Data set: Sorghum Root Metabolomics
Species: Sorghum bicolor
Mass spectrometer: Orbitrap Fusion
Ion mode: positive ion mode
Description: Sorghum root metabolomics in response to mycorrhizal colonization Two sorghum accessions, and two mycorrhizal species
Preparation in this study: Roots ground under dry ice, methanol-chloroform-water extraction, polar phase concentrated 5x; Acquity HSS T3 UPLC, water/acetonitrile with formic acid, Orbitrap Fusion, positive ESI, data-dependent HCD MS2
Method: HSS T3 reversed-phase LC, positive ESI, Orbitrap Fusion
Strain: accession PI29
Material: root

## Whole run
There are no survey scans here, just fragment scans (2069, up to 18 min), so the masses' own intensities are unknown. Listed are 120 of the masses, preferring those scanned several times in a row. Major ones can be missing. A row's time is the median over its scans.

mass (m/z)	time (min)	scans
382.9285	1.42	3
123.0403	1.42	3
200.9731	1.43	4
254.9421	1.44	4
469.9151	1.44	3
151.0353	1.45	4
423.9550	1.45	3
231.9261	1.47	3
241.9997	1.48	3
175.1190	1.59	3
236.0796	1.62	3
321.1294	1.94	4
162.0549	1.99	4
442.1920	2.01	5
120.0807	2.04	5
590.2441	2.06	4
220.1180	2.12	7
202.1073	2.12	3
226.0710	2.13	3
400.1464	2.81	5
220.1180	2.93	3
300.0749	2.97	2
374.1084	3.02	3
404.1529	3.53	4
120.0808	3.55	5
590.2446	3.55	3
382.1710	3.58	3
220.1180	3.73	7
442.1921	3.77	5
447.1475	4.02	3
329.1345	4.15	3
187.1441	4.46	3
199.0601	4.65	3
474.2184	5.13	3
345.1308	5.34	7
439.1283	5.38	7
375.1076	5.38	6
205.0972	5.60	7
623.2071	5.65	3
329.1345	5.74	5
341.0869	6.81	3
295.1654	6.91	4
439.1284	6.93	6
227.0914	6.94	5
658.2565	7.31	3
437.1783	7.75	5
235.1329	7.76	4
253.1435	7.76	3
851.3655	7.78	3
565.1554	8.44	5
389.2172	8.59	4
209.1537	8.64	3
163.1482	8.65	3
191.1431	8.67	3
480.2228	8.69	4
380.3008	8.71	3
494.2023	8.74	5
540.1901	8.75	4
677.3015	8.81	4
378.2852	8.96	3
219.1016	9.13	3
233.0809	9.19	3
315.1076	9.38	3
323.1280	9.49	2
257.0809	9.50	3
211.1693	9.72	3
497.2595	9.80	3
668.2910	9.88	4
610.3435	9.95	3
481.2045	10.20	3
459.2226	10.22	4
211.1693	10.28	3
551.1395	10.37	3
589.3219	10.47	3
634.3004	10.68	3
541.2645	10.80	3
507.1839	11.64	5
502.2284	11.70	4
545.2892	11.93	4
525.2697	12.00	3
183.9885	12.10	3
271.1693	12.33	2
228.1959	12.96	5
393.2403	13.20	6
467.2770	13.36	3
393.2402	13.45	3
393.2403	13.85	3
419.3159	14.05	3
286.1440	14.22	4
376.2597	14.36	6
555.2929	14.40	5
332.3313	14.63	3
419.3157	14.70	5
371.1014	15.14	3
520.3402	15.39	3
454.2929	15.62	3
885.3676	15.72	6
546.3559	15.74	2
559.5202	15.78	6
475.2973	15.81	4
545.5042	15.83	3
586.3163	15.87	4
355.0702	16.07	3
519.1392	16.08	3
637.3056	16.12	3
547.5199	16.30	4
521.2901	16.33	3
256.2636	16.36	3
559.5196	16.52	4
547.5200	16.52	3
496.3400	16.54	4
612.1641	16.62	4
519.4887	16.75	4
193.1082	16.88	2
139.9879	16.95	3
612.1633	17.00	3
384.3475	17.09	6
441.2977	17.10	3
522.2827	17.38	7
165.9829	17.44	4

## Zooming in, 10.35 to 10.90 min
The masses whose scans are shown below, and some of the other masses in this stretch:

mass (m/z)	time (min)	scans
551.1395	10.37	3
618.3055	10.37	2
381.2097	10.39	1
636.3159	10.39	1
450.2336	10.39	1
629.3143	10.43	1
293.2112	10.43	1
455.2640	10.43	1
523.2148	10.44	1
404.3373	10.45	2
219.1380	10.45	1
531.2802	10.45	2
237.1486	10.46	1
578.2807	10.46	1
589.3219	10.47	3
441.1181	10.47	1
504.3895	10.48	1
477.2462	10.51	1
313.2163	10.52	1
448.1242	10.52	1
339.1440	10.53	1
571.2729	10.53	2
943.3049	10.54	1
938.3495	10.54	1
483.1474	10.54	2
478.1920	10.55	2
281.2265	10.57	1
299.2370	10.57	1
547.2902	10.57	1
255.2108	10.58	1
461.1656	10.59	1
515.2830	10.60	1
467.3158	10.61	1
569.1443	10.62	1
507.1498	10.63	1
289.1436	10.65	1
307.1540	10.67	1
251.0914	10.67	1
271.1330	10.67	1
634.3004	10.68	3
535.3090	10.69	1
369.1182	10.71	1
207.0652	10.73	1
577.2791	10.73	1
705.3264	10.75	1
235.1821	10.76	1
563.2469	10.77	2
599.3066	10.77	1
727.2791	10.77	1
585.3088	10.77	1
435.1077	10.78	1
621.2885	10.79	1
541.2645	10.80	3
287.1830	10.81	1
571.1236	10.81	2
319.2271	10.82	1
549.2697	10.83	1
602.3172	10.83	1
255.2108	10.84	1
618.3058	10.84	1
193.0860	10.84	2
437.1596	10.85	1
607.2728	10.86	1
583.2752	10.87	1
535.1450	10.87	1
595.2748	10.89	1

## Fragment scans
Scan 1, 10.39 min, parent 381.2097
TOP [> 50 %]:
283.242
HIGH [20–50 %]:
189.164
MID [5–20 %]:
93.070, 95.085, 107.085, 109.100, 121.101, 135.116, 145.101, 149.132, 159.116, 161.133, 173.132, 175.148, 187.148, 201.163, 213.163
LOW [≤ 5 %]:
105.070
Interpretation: Best ion formula, uncertain: C21H33O4S+. Estimated probability 0.74. Likely class: Steroids and steroid derivatives.
Peak assignments:
  93.070 C7H9+
  95.085 C7H11+
  105.070 C8H9+
  107.085 C8H11+
  109.100 C8H13+
  121.101 C9H13+
  135.116 C10H15+
  145.101 C11H13+
  149.132 C11H17+
  159.116 C12H15+
  161.133 C12H17+
  173.132 C13H17+
  175.148 C13H19+
  187.148 C14H19+
  189.164 C14H21+
  201.163 C15H21+
  213.163 C16H21+
  283.242 C21H31+ loss of H2O4S

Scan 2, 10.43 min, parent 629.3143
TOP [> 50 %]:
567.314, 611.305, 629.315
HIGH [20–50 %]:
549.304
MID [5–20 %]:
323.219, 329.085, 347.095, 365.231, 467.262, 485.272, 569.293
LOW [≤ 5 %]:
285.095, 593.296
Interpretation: Ion C29H50NaO13+, likely [M+Na]+ of C29H50O13; structure open.

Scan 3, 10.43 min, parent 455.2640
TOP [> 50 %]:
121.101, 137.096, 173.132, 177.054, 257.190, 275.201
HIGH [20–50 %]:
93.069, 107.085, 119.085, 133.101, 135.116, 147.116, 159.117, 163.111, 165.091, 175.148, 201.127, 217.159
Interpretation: Best ion formula, uncertain: C24H39O8+. Estimated probability 0.78.
Peak assignments:
  93.069 C7H9+
  107.085 C8H11+
  119.085 C9H11+
  121.101 C9H13+
  133.101 C10H13+
  135.116 C10H15+
  137.096 C9H13O+
  147.116 C11H15+
  159.117 C12H15+
  163.111 C11H15O+
  165.091 C10H13O2+
  173.132 C13H17+
  175.148 C13H19+
  177.054 C10H9O3+
  201.127 C14H17O+
  217.159 C15H21O+
  257.190 C18H25O+
  275.201 C18H27O2+

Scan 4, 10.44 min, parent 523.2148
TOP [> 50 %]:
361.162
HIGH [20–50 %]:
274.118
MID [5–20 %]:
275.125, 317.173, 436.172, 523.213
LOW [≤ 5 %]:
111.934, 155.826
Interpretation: Best ion formula, uncertain: C24H36NaO11+.

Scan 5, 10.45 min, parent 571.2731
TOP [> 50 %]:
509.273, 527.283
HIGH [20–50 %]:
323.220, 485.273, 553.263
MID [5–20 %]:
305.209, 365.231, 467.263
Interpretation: Best ion formula, uncertain: C26H44NaO12+.

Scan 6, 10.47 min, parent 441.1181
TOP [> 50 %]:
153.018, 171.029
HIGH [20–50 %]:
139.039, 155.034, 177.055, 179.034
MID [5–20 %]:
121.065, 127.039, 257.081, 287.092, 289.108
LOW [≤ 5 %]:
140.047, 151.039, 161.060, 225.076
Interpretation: Ion C23H21O9+, likely [M+H]+ of C23H20O9; structure open. Estimated probability 0.87.
Peak assignments:
  121.065 C8H9O+
  127.039 C6H7O3+
  139.039 C7H7O3+
  151.039 C8H7O3+
  153.018 C7H5O4+
  155.034 C7H7O4+
  161.060 C10H9O2+
  171.029 C7H7O5+
  177.055 C10H9O3+
  179.034 C9H7O4+
  257.081 C15H13O4+

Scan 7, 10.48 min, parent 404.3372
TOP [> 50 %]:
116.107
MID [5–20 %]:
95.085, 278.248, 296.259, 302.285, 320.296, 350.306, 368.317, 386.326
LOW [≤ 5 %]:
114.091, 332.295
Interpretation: Ion C22H46NO5+, likely [M+H]+ of C22H45NO5; structure open. Estimated probability 0.80.
Peak assignments:
  95.085 C7H11+
  114.091 C6H12NO+
  116.107 C6H14NO+
  332.295 C22H38NO+
  386.326 C22H44NO4+ loss of H2O

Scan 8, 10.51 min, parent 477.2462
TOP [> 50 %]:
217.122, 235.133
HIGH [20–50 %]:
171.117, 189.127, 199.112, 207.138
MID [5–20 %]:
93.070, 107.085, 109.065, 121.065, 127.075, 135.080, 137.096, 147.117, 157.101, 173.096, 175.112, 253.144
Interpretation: Best ion formula, uncertain: C24H38NaO8+. This ion alone may not settle the call. Estimated probability 0.75.
Peak assignments:
  93.070 C7H9+
  107.085 C8H11+
  109.065 C7H9O+
  121.065 C8H9O+
  127.075 C7H11O2+
  135.080 C9H11O+
  137.096 C9H13O+
  147.117 C11H15+
  157.101 C12H13+
  171.117 C13H15+
  173.096 C12H13O+
  175.112 C12H15O+
  189.127 C13H17O+
  199.112 C14H15O+
  207.138 C13H19O2+
  217.122 C14H17O2+
  235.133 C14H19O3+

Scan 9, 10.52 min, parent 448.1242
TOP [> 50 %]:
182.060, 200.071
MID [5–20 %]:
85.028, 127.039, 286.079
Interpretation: Small ions: 127.039 C6H7O3+, 85.028 C4H5O2+.

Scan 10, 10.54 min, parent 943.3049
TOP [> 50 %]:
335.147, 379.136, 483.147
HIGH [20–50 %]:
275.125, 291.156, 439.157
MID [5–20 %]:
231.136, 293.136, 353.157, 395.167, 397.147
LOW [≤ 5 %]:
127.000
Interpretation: Best ion formula, uncertain: C40H56NaO24+. Estimated probability 0.70.
Peak assignments:
  127.000 C3H4NaO4+
  231.136 C13H20NaO2+
  275.125 C14H20NaO4+
  291.156 C15H24NaO4+
  335.147 C16H24NaO6+
  353.157 C16H26NaO7+
  379.136 C17H24NaO8+
  395.167 C18H28NaO8+
  397.147 C19H25O9+

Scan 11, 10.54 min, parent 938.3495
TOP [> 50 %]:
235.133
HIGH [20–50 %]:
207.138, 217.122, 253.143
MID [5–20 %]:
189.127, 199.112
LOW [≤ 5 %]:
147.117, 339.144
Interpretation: Best ion formula, uncertain: C40H60NO24+. This ion alone may not settle the call. Estimated probability 0.69.
Peak assignments:
  147.117 C11H15+
  189.127 C13H17O+
  199.112 C14H15O+
  207.138 C13H19O2+
  217.122 C14H17O2+
  235.133 C14H19O3+
  253.143 C14H21O4+

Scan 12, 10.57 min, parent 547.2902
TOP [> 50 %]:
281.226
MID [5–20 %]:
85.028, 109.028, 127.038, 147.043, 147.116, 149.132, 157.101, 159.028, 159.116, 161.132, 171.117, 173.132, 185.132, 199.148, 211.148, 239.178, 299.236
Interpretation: Best ion formula, uncertain: C30H43O9+. Estimated probability 0.78. Likely class: Steroids and steroid derivatives.
Peak assignments:
  85.028 C4H5O2+
  109.028 C6H5O2+
  127.038 C6H7O3+
  147.043 C9H7O2+
  147.116 C11H15+
  149.132 C11H17+
  157.101 C12H13+
  159.028 C6H7O5+
  159.116 C12H15+
  161.132 C12H17+
  171.117 C13H15+
  173.132 C13H17+
  185.132 C14H17+
  199.148 C15H19+
  211.148 C16H19+
  239.178 C18H23+
  281.226 C21H29+
  299.236 C21H31O+

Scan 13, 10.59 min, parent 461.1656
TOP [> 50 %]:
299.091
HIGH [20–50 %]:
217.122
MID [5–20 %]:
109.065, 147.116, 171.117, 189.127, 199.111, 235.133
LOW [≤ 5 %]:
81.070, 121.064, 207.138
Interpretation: Best ion formula, uncertain: C20H29O12+. This ion alone may not settle the call. Estimated probability 0.72.
Peak assignments:
  81.070 C6H9+
  109.065 C7H9O+
  121.064 C8H9O+
  147.116 C11H15+
  171.117 C13H15+
  189.127 C13H17O+
  199.111 C14H15O+
  207.138 C13H19O2+
  217.122 C14H17O2+
  235.133 C14H19O3+
  299.091 C17H15O5+

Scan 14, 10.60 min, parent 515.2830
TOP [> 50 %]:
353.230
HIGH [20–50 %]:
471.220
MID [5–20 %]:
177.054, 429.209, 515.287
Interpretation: Ion C24H44NaO10+, likely [M+Na]+ of C24H44O10; structure open. Estimated probability 0.82.
Peak assignments:
  177.054 C10H9O3+
  353.230 C18H34NaO5+
  429.209 C19H34NaO9+ loss of C5H10O
  471.220 C21H36NaO10+ loss of C3H8
  515.287 C24H44NaO10+ precursor

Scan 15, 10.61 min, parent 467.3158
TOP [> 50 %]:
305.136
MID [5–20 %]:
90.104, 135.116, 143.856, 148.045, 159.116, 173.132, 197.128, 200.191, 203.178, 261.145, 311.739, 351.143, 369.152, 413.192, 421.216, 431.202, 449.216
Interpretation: Small ions: 173.132 C13H17+, 135.116 C10H15+.

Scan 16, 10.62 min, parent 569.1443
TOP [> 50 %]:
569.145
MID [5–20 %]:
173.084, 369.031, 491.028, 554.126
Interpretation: Best ion formula, uncertain: C32H25O10+. A better scan would help confirm this.

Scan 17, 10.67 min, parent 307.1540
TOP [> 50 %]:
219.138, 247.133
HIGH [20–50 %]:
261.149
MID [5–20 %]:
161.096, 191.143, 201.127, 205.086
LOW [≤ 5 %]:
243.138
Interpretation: Ion C17H23O5+, likely [M+H]+ of C17H22O5; structure open. Estimated probability 0.85.
Peak assignments:
  161.096 C11H13O+
  191.143 C13H19O+
  201.127 C14H17O+
  205.086 C12H13O3+
  219.138 C14H19O2+ loss of C3H4O3
  243.138 C16H19O2+ loss of CH2O2 + H2O
  247.133 C15H19O3+ loss of C2H4O2
  261.149 C16H21O3+ loss of CH2O2

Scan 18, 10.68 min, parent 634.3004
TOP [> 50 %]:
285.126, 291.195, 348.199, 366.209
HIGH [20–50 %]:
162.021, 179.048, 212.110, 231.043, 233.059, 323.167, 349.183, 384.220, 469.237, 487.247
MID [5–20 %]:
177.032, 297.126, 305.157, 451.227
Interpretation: Best ion formula, uncertain: C28H48N3O11S+. Estimated probability 0.73.
Peak assignments:
  162.021 C5H8NO3S+
  212.110 C11H18NOS+
  291.195 C18H27O3+
  305.157 C18H25O2S+
  323.167 C18H27O3S+
  348.199 C20H30NO2S+
  366.209 C20H32NO3S+
  384.220 C20H34NO4S+
  451.227 C19H35N2O10+
  469.237 C19H37N2O11+
  487.247 C23H39N2O7S+

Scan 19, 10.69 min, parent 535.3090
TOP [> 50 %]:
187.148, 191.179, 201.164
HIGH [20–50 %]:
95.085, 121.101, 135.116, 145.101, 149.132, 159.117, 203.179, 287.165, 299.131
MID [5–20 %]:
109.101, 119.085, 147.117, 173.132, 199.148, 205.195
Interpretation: Small ions: 173.132 C13H17+, 159.117 C12H15+, 149.132 C11H17+, 147.117 C11H15+, 145.101 C11H13+, 135.116 C10H15+, 121.101 C9H13+, 119.085 C9H11+, 109.101 C8H13+, 95.085 C7H11+.

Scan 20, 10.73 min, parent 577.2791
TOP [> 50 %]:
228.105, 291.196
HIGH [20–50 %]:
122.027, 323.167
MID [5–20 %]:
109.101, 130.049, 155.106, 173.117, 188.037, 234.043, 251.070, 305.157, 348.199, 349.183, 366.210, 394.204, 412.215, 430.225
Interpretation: Small ions: 173.117 C9H17O3+, 155.106 C9H15O2+, 130.049 C5H8NO3+, 109.101 C8H13+.

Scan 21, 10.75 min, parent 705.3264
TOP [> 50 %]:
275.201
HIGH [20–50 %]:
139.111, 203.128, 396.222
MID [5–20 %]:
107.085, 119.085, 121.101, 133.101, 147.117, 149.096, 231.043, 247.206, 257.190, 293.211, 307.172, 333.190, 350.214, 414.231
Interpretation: Small ions: 149.096 C10H13O+, 147.117 C11H15+, 139.111 C9H15O+, 133.101 C10H13+, 121.101 C9H13+, 119.085 C9H11+, 107.085 C8H11+.

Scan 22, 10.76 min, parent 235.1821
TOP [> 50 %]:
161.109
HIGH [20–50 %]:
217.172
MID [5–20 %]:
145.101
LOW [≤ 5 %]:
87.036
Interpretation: Best ion formula, uncertain: C12H28O2P+. Estimated probability 0.60.

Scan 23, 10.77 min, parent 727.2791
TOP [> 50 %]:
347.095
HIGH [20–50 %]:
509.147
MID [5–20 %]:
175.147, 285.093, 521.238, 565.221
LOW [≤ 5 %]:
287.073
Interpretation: Best ion formula, uncertain: C32H48NaO17+.

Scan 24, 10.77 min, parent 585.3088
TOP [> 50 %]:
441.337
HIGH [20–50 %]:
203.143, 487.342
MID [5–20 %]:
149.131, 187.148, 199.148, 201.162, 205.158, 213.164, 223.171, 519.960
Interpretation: Ion C30H49O9S+, likely [M+H]+ of C30H48O9S; structure open.

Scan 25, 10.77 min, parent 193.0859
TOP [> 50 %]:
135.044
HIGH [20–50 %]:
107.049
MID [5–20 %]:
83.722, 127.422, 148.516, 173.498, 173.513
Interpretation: The ion is C11H13O3+. Estimated probability 1.00.
Candidates for C11H12O3 [M+H]+, with the chance of each:
  Piperonyl acetone, CC(=O)CCc1ccc2c(c1)OCO2: 0.08
  2,2-dimethyl-4H-1,3-benzodioxine-6-carbaldehyde, CC1(C)OCc2cc(C=O)ccc2O1: 0.04
  not listed: 0.88
Peak assignments:
  107.049 C7H7O+ loss of C4H6O2
  135.044 C8H7O2+ loss of C3H6O

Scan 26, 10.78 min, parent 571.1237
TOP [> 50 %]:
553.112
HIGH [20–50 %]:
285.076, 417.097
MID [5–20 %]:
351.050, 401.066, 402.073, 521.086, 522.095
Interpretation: Ion C31H23O11+, likely [M+H]+ of C31H22O11; structure open. Estimated probability 0.87.
Peak assignments:
  285.076 C16H13O5+
  351.050 C19H11O7+
  401.066 C23H13O7+
  417.097 C24H17O7+
  521.086 C30H17O9+
  553.112 C31H21O10+ loss of H2O

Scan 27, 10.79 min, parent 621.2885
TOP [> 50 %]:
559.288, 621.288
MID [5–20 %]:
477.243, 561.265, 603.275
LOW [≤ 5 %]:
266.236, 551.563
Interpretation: Ion C30H46NaO12+, likely [M+Na]+ of C30H46O12; structure open.

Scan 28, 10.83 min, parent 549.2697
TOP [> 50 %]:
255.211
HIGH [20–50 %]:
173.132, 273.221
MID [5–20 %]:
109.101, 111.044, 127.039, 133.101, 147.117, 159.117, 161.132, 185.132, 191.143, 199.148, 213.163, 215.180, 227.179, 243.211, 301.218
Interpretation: Best ion formula, uncertain: C29H41O10+. Estimated probability 0.80.
Peak assignments:
  109.101 C8H13+
  111.044 C6H7O2+
  127.039 C6H7O3+
  133.101 C10H13+
  147.117 C11H15+
  159.117 C12H15+
  161.132 C12H17+
  173.132 C13H17+
  185.132 C14H17+
  191.143 C13H19O+
  199.148 C15H19+
  213.163 C16H21+
  227.179 C17H23+
  243.211 C18H27+
  255.211 C19H27+
  273.221 C19H29O+

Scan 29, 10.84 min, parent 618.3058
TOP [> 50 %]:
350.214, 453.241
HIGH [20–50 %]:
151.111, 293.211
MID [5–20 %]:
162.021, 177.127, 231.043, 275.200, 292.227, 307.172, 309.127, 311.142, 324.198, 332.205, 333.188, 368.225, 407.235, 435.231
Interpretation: Ion C28H48N3O10S+, likely [M+H]+ of C28H47N3O10S; structure open. Estimated probability 0.75.
Peak assignments:
  151.111 C10H15O+
  162.021 C5H8NO3S+
  177.127 C12H17O+
  275.200 C18H27O2+
  292.227 C18H30NO2+
  293.211 C18H29O3+
  307.172 C18H27O2S+
  309.127 C23H17O+
  324.198 C18H30NO2S+
  350.214 C20H32NO2S+
  368.225 C20H34NO3S+
  407.235 C22H35N2O3S+
  435.231 C23H35N2O4S+
  453.241 C23H37N2O5S+

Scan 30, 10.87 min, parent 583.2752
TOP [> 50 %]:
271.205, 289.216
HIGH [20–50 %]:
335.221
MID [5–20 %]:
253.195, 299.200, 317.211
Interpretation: Ion C29H43O12+, likely [M+H]+ of C29H42O12; structure open. Estimated probability 0.86.
Peak assignments:
  253.195 C19H25+
  271.205 C19H27O+
  289.216 C19H29O2+
  299.200 C20H27O2+
  317.211 C20H29O3+
  335.221 C20H31O4+

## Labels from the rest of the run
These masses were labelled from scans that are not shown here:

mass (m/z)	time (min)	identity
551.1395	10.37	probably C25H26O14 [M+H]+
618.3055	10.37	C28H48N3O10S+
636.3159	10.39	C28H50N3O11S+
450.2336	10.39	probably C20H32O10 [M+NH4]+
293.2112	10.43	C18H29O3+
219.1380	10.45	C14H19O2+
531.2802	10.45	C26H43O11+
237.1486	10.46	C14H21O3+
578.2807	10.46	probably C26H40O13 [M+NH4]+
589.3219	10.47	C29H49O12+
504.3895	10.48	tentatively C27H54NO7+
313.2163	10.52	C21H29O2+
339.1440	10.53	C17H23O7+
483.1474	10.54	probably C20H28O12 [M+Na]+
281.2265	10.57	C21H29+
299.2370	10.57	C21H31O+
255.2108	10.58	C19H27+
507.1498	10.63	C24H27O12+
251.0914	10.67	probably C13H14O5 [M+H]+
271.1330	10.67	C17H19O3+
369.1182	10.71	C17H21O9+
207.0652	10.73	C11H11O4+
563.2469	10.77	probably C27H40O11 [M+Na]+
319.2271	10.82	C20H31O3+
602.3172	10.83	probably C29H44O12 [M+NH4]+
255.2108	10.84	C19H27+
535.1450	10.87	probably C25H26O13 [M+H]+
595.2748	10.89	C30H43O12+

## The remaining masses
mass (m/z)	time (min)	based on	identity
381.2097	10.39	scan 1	tentatively C21H33O4S+
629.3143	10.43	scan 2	probably C29H50O13 [M+Na]+
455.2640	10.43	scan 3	tentatively C24H39O8+
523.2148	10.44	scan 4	tentatively C24H36NaO11+
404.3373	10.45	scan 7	probably C22H45NO5 [M+H]+
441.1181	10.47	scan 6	probably C23H20O9 [M+H]+
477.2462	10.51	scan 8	tentatively C24H38NaO8+
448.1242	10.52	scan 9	not assigned
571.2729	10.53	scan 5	tentatively C26H44NaO12+
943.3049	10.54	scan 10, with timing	probably [2M+Na]+ of the molecule that gives 483.1474 (C20H28O12)
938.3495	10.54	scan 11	tentatively C40H60NO24+
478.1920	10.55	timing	probably [M+NH4]+ of the molecule that gives 483.1474 (C20H28O12)
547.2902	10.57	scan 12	tentatively C30H43O9+
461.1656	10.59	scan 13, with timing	probably [M+H]+ of the molecule that gives 483.1474 (C20H28O12)
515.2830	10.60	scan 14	probably C24H44O10 [M+Na]+
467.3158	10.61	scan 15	not assigned
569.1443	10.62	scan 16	tentatively C32H25O10+
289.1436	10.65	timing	probably [M+H-H2O]+ of the molecule that gives 307.1540 (C17H22O5)
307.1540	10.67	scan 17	probably C17H22O5 [M+H]+
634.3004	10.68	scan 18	tentatively C28H48N3O11S+
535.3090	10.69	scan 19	not assigned
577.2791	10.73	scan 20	not assigned
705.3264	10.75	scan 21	not assigned
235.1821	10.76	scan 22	tentatively C12H28O2P+
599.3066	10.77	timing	probably [M+H]+ of the molecule that gives 621.2885 (C30H46O12)
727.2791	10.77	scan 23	tentatively C32H48NaO17+
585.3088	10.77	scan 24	probably C30H48O9S [M+H]+
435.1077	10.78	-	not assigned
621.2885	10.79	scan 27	probably C30H46O12 [M+Na]+
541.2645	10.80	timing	probably [M+H]+ of the molecule that gives 563.2469 (C27H40O11)
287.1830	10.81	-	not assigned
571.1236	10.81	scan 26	probably C31H22O11 [M+H]+
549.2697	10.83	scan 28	tentatively C29H41O10+
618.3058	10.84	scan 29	probably C28H47N3O10S [M+H]+
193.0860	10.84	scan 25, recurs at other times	C11H13O3+ (perhaps background, or a peak's tail)
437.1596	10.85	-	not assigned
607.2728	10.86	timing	probably [M+Na]+ of the molecule that gives 602.3172 (C29H44O12)
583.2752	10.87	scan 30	probably C29H42O12 [M+H]+

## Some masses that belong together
- At 10.54 min, 4 masses probably come from one molecule, C20H28O12: 483.1474 [M+Na]+, 461.1656 [M+H]+, 478.1920 [M+NH4]+ and 943.3049 [2M+Na]+.
- At 10.67 min, 2 masses probably come from one molecule, C17H22O5: 307.1540 [M+H]+ and 289.1436 [M+H-H2O]+.
- At 10.77 min, 2 masses probably come from one molecule, C27H40O11: 563.2469 [M+Na]+ and 541.2645 [M+H]+.
- At 10.79 min, 2 masses probably come from one molecule, C30H46O12: 621.2885 [M+Na]+ and 599.3066 [M+H]+.
- At 10.83 min, 2 masses probably come from one molecule, C29H44O12: 602.3172 [M+NH4]+ and 607.2728 [M+Na]+.